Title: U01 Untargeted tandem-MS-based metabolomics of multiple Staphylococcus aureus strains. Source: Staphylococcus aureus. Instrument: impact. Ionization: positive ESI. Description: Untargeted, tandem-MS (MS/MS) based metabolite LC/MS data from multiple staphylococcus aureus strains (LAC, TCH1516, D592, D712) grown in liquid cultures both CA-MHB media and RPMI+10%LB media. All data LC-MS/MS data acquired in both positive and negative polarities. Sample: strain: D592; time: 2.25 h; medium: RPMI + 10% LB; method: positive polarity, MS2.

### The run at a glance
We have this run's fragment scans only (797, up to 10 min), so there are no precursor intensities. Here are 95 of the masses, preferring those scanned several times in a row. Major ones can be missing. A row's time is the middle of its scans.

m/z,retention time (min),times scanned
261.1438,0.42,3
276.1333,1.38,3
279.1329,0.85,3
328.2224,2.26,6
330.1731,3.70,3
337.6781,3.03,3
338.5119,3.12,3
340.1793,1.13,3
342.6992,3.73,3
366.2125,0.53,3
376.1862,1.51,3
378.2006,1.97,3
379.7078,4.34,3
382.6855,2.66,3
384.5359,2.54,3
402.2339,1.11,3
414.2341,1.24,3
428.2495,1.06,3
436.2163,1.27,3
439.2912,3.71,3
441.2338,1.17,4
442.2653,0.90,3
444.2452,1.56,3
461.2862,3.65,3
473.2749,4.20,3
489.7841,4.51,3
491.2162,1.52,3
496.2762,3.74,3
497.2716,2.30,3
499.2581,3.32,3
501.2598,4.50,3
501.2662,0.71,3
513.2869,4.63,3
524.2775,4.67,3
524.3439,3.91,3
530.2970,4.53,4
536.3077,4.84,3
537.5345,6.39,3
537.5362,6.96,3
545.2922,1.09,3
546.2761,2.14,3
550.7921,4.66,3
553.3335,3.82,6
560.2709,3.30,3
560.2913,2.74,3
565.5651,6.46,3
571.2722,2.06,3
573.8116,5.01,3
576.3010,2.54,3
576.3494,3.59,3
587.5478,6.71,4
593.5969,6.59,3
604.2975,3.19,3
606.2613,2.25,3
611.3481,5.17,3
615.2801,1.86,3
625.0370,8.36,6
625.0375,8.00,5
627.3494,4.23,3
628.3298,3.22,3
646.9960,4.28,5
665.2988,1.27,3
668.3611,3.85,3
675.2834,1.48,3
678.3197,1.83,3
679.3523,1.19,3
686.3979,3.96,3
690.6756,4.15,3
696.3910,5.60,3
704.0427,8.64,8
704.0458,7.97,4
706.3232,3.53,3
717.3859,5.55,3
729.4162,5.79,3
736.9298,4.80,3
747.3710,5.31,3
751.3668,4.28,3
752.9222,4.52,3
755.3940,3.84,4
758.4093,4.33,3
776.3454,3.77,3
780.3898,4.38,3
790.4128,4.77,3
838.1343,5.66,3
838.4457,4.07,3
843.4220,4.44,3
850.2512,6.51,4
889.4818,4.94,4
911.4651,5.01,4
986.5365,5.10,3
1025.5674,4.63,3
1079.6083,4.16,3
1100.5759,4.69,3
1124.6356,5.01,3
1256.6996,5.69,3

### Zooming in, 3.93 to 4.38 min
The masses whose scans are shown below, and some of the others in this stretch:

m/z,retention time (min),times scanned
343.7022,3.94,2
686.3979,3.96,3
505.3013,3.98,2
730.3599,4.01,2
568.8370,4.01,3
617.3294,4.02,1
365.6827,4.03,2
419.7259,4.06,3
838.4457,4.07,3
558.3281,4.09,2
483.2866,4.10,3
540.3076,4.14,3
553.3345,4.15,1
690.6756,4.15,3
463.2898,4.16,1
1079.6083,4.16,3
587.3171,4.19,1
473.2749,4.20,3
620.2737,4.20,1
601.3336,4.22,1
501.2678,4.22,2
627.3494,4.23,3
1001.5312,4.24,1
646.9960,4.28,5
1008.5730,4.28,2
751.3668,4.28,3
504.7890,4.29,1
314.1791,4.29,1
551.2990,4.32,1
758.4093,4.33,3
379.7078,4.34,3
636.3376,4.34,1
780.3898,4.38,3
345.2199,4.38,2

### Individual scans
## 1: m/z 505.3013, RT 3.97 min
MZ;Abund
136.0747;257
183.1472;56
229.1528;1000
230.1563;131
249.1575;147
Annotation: [M+H]+ of C26H40N4O6; a weak lead is CCC(C)C(NC(=O)C1CCCN1C(=O)C(NC(=O)C(N)Cc1ccc(O)cc1)C(C)CC)C(=O)O or something close to it. Likely class: Polypeptides.
Possible structures for C26H40N4O6 [M+H]+ (probability): CCC(C)C(NC(=O)C1CCCN1C(=O)C(NC(=O)C(N)Cc1ccc(O)cc1)C(C)CC)C(=O)O (0.38); CCC(C)C(NC(=O)C1CCCN1C(=O)C(CC(C)C)NC(=O)C(N)Cc1ccc(O)cc1)C(=O)O (in silico) (0.03); CCC(C)C(NC(=O)C(N)Cc1ccc(O)cc1)C(=O)N1CCCC1C(=O)NC(CC(C)C)C(=O)O (in silico) (0.03); something else (0.56)
Peaks: 136.0747: C8H10NO+; 183.1472: C10H19N2O+; 229.1528: C11H21N2O3+; 249.1575: C14H21N2O2+

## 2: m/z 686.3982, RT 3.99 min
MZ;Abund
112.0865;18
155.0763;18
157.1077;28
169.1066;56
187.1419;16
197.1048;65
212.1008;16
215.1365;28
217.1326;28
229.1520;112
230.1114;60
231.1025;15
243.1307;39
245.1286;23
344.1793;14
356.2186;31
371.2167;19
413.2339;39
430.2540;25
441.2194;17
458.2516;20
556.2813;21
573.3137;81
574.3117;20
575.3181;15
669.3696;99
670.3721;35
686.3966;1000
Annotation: [M+H]+ of C33H51N9O7; a weak lead is CCC(C)C(NC(=O)C1CCCN1C(=O)C(Cc1ccccc1)NC(=O)C1CCCN1C(=O)CNC(=O)C(N)CCCNC(=N)N)C(=O)O or something close to it. Likely class: Polypeptides.
Peaks: 112.0865: C5H10N3+; 157.1077: C6H13N4O+; 169.1066: C7H13N4O+; 197.1048: C13H13N2+; 217.1326: C13H17N2O+; 413.2339: C19H33N4O6+; 556.2813: C27H38N7O6+ (C6H14N2O lost); 574.3117: C31H40N7O4+; 669.3696: C33H49N8O7+ (NH3 lost); 686.3966: C33H52N9O7+ (precursor)

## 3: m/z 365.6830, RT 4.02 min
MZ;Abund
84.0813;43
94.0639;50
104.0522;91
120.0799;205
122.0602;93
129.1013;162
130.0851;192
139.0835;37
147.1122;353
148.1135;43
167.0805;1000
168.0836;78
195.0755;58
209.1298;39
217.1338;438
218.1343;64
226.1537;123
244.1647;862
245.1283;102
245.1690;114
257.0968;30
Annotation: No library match. No formula scored well. Fragments with one fitting formula: 122.0602 C7H8NO+, 120.0799 C8H10N+.

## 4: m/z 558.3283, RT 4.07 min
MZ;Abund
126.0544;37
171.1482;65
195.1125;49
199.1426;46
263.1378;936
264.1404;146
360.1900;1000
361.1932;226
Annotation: Likely CC(C)C(N)C(=O)NC(C(=O)N1CCCC1C(=O)N1CCCC1C(=O)NC(Cc1ccccc1)C(=O)O)C(C)C or a close isomer (C29H43N5O6, [M+H]+). Likely class: Polypeptides.
Peaks: 171.1482: C9H19N2O+; 195.1125: C10H15N2O2+; 199.1426: C10H19N2O2+; 263.1378: C14H19N2O3+; 360.1900: C19H26N3O4+ (C10H18N2O2 lost)

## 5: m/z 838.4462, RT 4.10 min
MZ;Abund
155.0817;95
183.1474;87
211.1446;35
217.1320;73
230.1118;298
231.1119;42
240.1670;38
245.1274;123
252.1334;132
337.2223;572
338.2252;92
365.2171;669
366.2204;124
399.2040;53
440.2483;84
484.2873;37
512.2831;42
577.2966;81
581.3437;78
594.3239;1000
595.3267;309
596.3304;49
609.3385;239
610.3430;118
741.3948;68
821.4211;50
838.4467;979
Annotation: [M+H]+ of C41H59N9O10; a weak lead is CCC(C)C(NC(=O)C1CCCN1C(=O)CNC(=O)C1CCCN1C(=O)C(Cc1ccccc1)NC(=O)C1CCCN1)C(=O)N1CCCC1C(=O)NC(CC(N)=O)C(=O)O or something close to it. Likely class: Peptidomimetics.
Peaks: 155.0817: C7H11N2O2+; 183.1474: C10H19N2O+; 217.1320: C13H17N2O+; 231.1119: C13H15N2O2+; 245.1274: C14H17N2O2+; 252.1334: C12H18N3O3+; 741.3948: C36H53N8O9+ (C5H7NO lost); 821.4211: C41H57N8O10+ (NH3 lost); 838.4467: C41H60N9O10+ (precursor)

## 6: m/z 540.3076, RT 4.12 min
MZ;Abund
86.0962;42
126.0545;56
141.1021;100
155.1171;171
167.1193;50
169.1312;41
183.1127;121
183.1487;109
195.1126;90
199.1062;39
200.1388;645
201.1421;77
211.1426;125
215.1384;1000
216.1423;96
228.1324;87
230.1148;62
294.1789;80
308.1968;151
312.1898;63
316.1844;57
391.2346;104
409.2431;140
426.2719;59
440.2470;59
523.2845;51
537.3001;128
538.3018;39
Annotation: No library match. Tentative formulas, best first: C30H42N3O6+, score 0.20; C27H46N3O6S+, score 0.14.

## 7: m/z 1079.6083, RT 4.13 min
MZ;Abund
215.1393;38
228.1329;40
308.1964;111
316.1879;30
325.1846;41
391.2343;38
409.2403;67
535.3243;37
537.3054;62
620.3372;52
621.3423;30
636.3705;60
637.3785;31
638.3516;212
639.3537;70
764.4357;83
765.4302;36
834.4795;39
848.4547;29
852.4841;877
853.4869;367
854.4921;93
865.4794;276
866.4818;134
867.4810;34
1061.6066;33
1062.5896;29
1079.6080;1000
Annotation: [M+H]+ of C49H82N12O15; a weak lead is CCC(C)C(NC(=O)C(N)CC(N)=O)C(=O)N1CCCC1C(=O)N1CCCC1C(=O)NC(CC(C)C)C(=O)NC(C(=O)NC(CCC(N)=O)C(=O)NC(C(=O)N1CCCC1C(=O)NC(C(=O)O)C(C)C)C(C)O)C(C)O or something close to it. Likely class: Polypeptides.
Possible structures for C49H82N12O15 [M+H]+ (probability): CCC(C)C(NC(=O)C(N)CC(N)=O)C(=O)N1CCCC1C(=O)N1CCCC1C(=O)NC(CC(C)C)C(=O)NC(C(=O)NC(CCC(N)=O)C(=O)NC(C(=O)N1CCCC1C(=O)NC(C(=O)O)C(C)C)C(C)O)C(C)O (0.34); CC(C)CC(NC(=O)C1CCCN1C(=O)C1CCCN1C(=O)C(CC(C)C)NC(=O)C(N)CC(N)=O)C(=O)NC(C(=O)NC(CCC(N)=O)C(=O)NC(C(=O)N1CCCC1C(=O)NC(C(=O)O)C(C)C)C(C)O)C(C)O (in silico) (0.03); something else (0.63)
Peaks: 215.1393: C10H19N2O3+; 228.1329: C10H18N3O3+; 1079.6080: C49H83N12O15+ (precursor)

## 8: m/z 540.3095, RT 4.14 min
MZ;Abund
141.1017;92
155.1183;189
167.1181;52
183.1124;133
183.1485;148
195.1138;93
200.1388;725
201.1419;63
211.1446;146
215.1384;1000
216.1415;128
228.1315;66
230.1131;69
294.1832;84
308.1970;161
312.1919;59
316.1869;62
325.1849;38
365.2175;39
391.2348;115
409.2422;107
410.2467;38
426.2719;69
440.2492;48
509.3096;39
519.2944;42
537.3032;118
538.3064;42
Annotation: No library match. No formula scored well. Fragments with one fitting formula: 167.1181 C9H15N2O+, 155.1183 C8H15N2O+.

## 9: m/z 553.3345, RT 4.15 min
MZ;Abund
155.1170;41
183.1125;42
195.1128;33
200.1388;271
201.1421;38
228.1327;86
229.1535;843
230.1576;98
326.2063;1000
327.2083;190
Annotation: [M+H]+ of C26H44N6O7; a weak lead is CCC(C)C(NC(=O)C(N)CC(N)=O)C(=O)N1CCCC1C(=O)N1CCCC1C(=O)NC(CC(C)C)C(=O)O or something close to it. Likely class: Polypeptides.
Peaks: 155.1170: C8H15N2O+; 183.1125: C9H15N2O2+; 200.1388: C9H18N3O2+; 228.1327: C10H18N3O3+; 229.1535: C11H21N2O3+; 326.2063: C16H28N3O4+

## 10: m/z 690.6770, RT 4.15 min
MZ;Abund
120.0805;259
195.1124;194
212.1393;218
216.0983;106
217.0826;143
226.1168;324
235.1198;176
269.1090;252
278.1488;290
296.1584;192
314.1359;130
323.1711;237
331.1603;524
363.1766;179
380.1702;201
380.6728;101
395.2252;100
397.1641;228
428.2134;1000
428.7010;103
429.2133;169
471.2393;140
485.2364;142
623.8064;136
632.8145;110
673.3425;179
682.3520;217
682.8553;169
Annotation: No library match. No formula scored well. Fragments with one fitting formula: 120.0805 C8H10N+.

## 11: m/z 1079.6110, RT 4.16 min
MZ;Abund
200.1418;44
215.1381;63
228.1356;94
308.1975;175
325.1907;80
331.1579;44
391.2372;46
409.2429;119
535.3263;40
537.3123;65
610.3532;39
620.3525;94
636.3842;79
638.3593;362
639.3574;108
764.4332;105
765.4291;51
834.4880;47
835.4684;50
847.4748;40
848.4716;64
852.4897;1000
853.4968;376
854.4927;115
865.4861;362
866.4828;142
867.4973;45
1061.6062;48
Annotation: [M+H]+ of C49H82N12O15; a weak lead is CCC(C)C(NC(=O)C(N)CC(N)=O)C(=O)N1CCCC1C(=O)N1CCCC1C(=O)NC(CC(C)C)C(=O)NC(C(=O)NC(CCC(N)=O)C(=O)NC(C(=O)N1CCCC1C(=O)NC(C(=O)O)C(C)C)C(C)O)C(C)O or something close to it. Likely class: Polypeptides.
Possible structures for C49H82N12O15 [M+H]+ (probability): CCC(C)C(NC(=O)C(N)CC(N)=O)C(=O)N1CCCC1C(=O)N1CCCC1C(=O)NC(CC(C)C)C(=O)NC(C(=O)NC(CCC(N)=O)C(=O)NC(C(=O)N1CCCC1C(=O)NC(C(=O)O)C(C)C)C(C)O)C(C)O (0.34); CC(C)CC(NC(=O)C1CCCN1C(=O)C1CCCN1C(=O)C(CC(C)C)NC(=O)C(N)CC(N)=O)C(=O)NC(C(=O)NC(CCC(N)=O)C(=O)NC(C(=O)N1CCCC1C(=O)NC(C(=O)O)C(C)C)C(C)O)C(C)O (in silico) (0.03); something else (0.63)
Peaks: 200.1418: C14H18N+; 215.1381: C10H19N2O3+

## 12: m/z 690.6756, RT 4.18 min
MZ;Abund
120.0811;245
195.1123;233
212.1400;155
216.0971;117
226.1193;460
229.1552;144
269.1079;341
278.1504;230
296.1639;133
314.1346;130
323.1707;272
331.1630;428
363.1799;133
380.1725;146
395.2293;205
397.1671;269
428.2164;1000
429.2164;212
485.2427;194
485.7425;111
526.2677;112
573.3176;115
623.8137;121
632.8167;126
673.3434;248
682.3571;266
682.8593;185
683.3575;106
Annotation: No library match. No formula scored well. Fragments with one fitting formula: 120.0811 C8H10N+.

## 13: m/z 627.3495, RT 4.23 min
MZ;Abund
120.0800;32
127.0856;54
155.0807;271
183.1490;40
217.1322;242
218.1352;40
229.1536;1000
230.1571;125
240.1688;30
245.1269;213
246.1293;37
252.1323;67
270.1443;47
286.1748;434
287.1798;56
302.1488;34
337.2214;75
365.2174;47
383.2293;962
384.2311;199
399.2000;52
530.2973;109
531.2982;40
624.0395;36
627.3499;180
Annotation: Likely Isoleucine, L-prolyl-phenylalanyl-prolylglycyl-prolyl-, CCC(C)C(NC(=O)C1CCCN1C(=O)CNC(=O)C1CCCN1C(=O)C(Cc1ccccc1)NC(=O)C1CCCN1)C(=O)O or a close isomer (C32H46N6O7, [M+H]+). Likely class: Polypeptides.
Peaks: 127.0856: C6H11N2O+; 155.0807: C7H11N2O2+; 183.1490: C10H19N2O+; 217.1322: C13H17N2O+; 229.1536: C11H21N2O3+; 245.1269: C14H17N2O2+; 252.1323: C12H18N3O3+; 270.1443: C12H20N3O4+; 286.1748: C13H24N3O4+; 399.2000: C21H27N4O4+; 627.3499: C32H47N6O7+ (precursor)

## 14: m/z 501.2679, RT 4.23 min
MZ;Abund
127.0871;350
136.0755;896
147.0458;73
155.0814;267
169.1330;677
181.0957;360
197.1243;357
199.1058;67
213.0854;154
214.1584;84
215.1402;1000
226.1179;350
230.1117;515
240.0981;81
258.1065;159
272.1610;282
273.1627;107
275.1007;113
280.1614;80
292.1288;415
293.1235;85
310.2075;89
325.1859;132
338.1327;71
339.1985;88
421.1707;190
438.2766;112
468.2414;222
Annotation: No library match. No formula scored well. Fragments with one fitting formula: 127.0871 C6H11N2O+.

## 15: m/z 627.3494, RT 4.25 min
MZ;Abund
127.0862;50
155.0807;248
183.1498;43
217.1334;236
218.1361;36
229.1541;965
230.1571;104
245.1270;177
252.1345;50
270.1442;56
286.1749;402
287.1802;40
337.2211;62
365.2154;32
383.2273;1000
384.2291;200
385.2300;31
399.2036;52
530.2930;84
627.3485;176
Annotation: Likely Isoleucine, L-prolyl-phenylalanyl-prolylglycyl-prolyl-, CCC(C)C(NC(=O)C1CCCN1C(=O)CNC(=O)C1CCCN1C(=O)C(Cc1ccccc1)NC(=O)C1CCCN1)C(=O)O or a close isomer (C32H46N6O7, [M+H]+). Likely class: Polypeptides.
Peaks: 127.0862: C6H11N2O+; 155.0807: C7H11N2O2+; 217.1334: C13H17N2O+; 229.1541: C11H21N2O3+; 245.1270: C14H17N2O2+; 270.1442: C12H20N3O4+; 286.1749: C13H24N3O4+; 399.2036: C21H27N4O4+; 530.2930: C27H40N5O6+ (C5H7NO lost); 627.3485: C32H47N6O7+ (precursor)

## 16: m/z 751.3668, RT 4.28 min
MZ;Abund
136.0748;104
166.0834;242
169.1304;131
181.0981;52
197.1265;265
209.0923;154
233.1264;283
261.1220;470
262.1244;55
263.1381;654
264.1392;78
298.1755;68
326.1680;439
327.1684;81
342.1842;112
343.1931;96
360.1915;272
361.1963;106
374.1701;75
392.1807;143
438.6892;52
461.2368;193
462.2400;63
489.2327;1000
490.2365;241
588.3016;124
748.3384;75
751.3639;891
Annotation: Likely CC(C)C(NC(=O)C1CCCN1C(=O)C(N)Cc1ccc(O)cc1)C(=O)NC(CCC(=O)O)C(=O)N1CCCC1C(=O)NC(Cc1ccccc1)C(=O)O or a close isomer (C38H50N6O10, [M+H]+). Likely class: Carboxylic acids and derivatives.
Peaks: 136.0748: C8H10NO+; 197.1265: C10H17N2O2+; 209.0923: C10H13N2O3+; 233.1264: C13H17N2O2+; 261.1220: C14H17N2O3+; 263.1381: C14H19N2O3+; 298.1755: C14H24N3O4+; 751.3639: C38H51N6O10+ (precursor)

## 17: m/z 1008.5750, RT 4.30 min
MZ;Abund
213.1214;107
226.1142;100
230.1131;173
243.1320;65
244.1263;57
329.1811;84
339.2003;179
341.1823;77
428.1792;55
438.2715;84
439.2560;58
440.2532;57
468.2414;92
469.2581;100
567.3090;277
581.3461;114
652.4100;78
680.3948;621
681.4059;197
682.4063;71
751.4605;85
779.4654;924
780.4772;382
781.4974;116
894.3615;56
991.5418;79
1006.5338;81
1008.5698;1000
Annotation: [M+H]+ of C46H77N11O14; a weak lead is CCC(C)C(NC(=O)C(CCC(=O)O)NC(=O)C(CC(C)C)NC(=O)C(CCC(N)=O)NC(=O)C1CCCN1C(=O)C(N)C(C)C)C(=O)NC(C(=O)N1CCCC1C(=O)NC(CC(N)=O)C(=O)O)C(C)C or something close to it.
Peaks: 213.1214: C10H17N2O3+; 991.5418: C46H75N10O14+ (NH3 lost); 1008.5698: C46H78N11O14+ (precursor)

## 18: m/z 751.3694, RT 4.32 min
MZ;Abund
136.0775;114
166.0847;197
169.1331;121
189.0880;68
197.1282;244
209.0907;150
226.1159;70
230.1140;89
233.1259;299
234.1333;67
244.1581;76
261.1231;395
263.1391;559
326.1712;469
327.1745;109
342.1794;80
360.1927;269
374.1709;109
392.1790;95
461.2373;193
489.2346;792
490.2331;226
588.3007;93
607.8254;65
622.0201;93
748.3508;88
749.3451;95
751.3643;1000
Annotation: Likely CC(C)C(NC(=O)C1CCCN1C(=O)C(N)Cc1ccc(O)cc1)C(=O)NC(CCC(=O)O)C(=O)N1CCCC1C(=O)NC(Cc1ccccc1)C(=O)O or a close isomer (C38H50N6O10, [M+H]+). Likely class: Carboxylic acids and derivatives.
Peaks: 166.0847: C9H12NO2+; 169.1331: C9H17N2O+; 189.0880: C8H9N6+; 197.1282: C10H17N2O2+; 209.0907: C10H13N2O3+; 233.1259: C13H17N2O2+; 261.1231: C14H17N2O3+; 263.1391: C14H19N2O3+; 342.1794: C19H24N3O3+; 392.1790: C19H26N3O6+; 751.3643: C38H51N6O10+ (precursor)

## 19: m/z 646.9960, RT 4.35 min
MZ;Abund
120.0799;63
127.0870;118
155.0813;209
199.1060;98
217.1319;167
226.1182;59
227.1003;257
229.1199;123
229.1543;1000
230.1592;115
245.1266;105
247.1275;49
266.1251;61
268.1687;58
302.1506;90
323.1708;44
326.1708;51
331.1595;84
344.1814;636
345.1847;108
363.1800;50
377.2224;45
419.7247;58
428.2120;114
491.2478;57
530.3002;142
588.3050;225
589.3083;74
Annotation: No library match. No formula scored well. Fragments with one fitting formula: 127.0870 C6H11N2O+, 120.0799 C8H10N+.

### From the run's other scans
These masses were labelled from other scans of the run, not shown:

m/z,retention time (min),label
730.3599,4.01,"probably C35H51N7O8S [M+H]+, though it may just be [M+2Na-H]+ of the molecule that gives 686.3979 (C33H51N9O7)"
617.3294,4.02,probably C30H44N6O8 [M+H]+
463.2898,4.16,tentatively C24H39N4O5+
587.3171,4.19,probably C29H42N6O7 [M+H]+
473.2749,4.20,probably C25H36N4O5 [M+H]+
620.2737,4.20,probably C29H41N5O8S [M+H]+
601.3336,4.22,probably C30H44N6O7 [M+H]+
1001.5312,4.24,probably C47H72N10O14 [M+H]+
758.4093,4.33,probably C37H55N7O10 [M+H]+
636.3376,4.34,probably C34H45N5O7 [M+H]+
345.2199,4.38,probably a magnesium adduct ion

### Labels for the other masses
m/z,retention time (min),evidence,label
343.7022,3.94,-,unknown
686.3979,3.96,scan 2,"tentatively CCC(C)C(NC(=O)C1CCCN1C(=O)C(Cc1ccccc1)NC(=O)C1CCCN1C(=O)CNC(=O)C(N)CCCNC(=N)N)C(=O)O or an isomer, C33H51N9O7 [M+H]+"
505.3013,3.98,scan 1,"tentatively CCC(C)C(NC(=O)C1CCCN1C(=O)C(NC(=O)C(N)Cc1ccc(O)cc1)C(C)CC)C(=O)O or an isomer, C26H40N4O6 [M+H]+"
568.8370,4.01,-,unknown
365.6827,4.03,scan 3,unknown
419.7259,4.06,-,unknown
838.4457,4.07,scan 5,"tentatively CCC(C)C(NC(=O)C1CCCN1C(=O)CNC(=O)C1CCCN1C(=O)C(Cc1ccccc1)NC(=O)C1CCCN1)C(=O)N1CCCC1C(=O)NC(CC(N)=O)C(=O)O or an isomer, C41H59N9O10 [M+H]+"
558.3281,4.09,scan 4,"likely CC(C)C(N)C(=O)NC(C(=O)N1CCCC1C(=O)N1CCCC1C(=O)NC(Cc1ccccc1)C(=O)O)C(C)C or an isomer, C29H43N5O6 [M+H]+"
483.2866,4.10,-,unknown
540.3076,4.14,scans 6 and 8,unknown
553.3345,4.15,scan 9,"tentatively CCC(C)C(NC(=O)C(N)CC(N)=O)C(=O)N1CCCC1C(=O)N1CCCC1C(=O)NC(CC(C)C)C(=O)O or an isomer, C26H44N6O7 [M+H]+"
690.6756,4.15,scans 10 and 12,unknown
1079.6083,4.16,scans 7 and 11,"tentatively CCC(C)C(NC(=O)C(N)CC(N)=O)C(=O)N1CCCC1C(=O)N1CCCC1C(=O)NC(CC(C)C)C(=O)NC(C(=O)NC(CCC(N)=O)C(=O)NC(C(=O)N1CCCC1C(=O)NC(C(=O)O)C(C)C)C(C)O)C(C)O or an isomer, C49H82N12O15 [M+H]+"
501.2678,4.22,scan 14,unknown
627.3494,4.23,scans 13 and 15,"likely Isoleucine, L-prolyl-phenylalanyl-prolylglycyl-prolyl- or an isomer, C32H46N6O7 [M+H]+"
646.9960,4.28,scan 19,unknown
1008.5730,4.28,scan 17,"tentatively CCC(C)C(NC(=O)C(CCC(=O)O)NC(=O)C(CC(C)C)NC(=O)C(CCC(N)=O)NC(=O)C1CCCN1C(=O)C(N)C(C)C)C(=O)NC(C(=O)N1CCCC1C(=O)NC(CC(N)=O)C(=O)O)C(C)C or an isomer, C46H77N11O14 [M+H]+"
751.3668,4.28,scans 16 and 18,"likely CC(C)C(NC(=O)C1CCCN1C(=O)C(N)Cc1ccc(O)cc1)C(=O)NC(CCC(=O)O)C(=O)N1CCCC1C(=O)NC(Cc1ccccc1)C(=O)O or an isomer, C38H50N6O10 [M+H]+"
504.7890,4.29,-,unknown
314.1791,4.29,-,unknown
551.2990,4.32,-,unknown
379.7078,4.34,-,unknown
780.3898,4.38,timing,probably [M+Na]+ of the molecule that gives 758.4093 (C37H55N7O10)

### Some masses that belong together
- At 4.33 min, 2 masses probably come from one molecule, C37H55N7O10: 758.4093 [M+H]+ and 780.3898 [M+Na]+.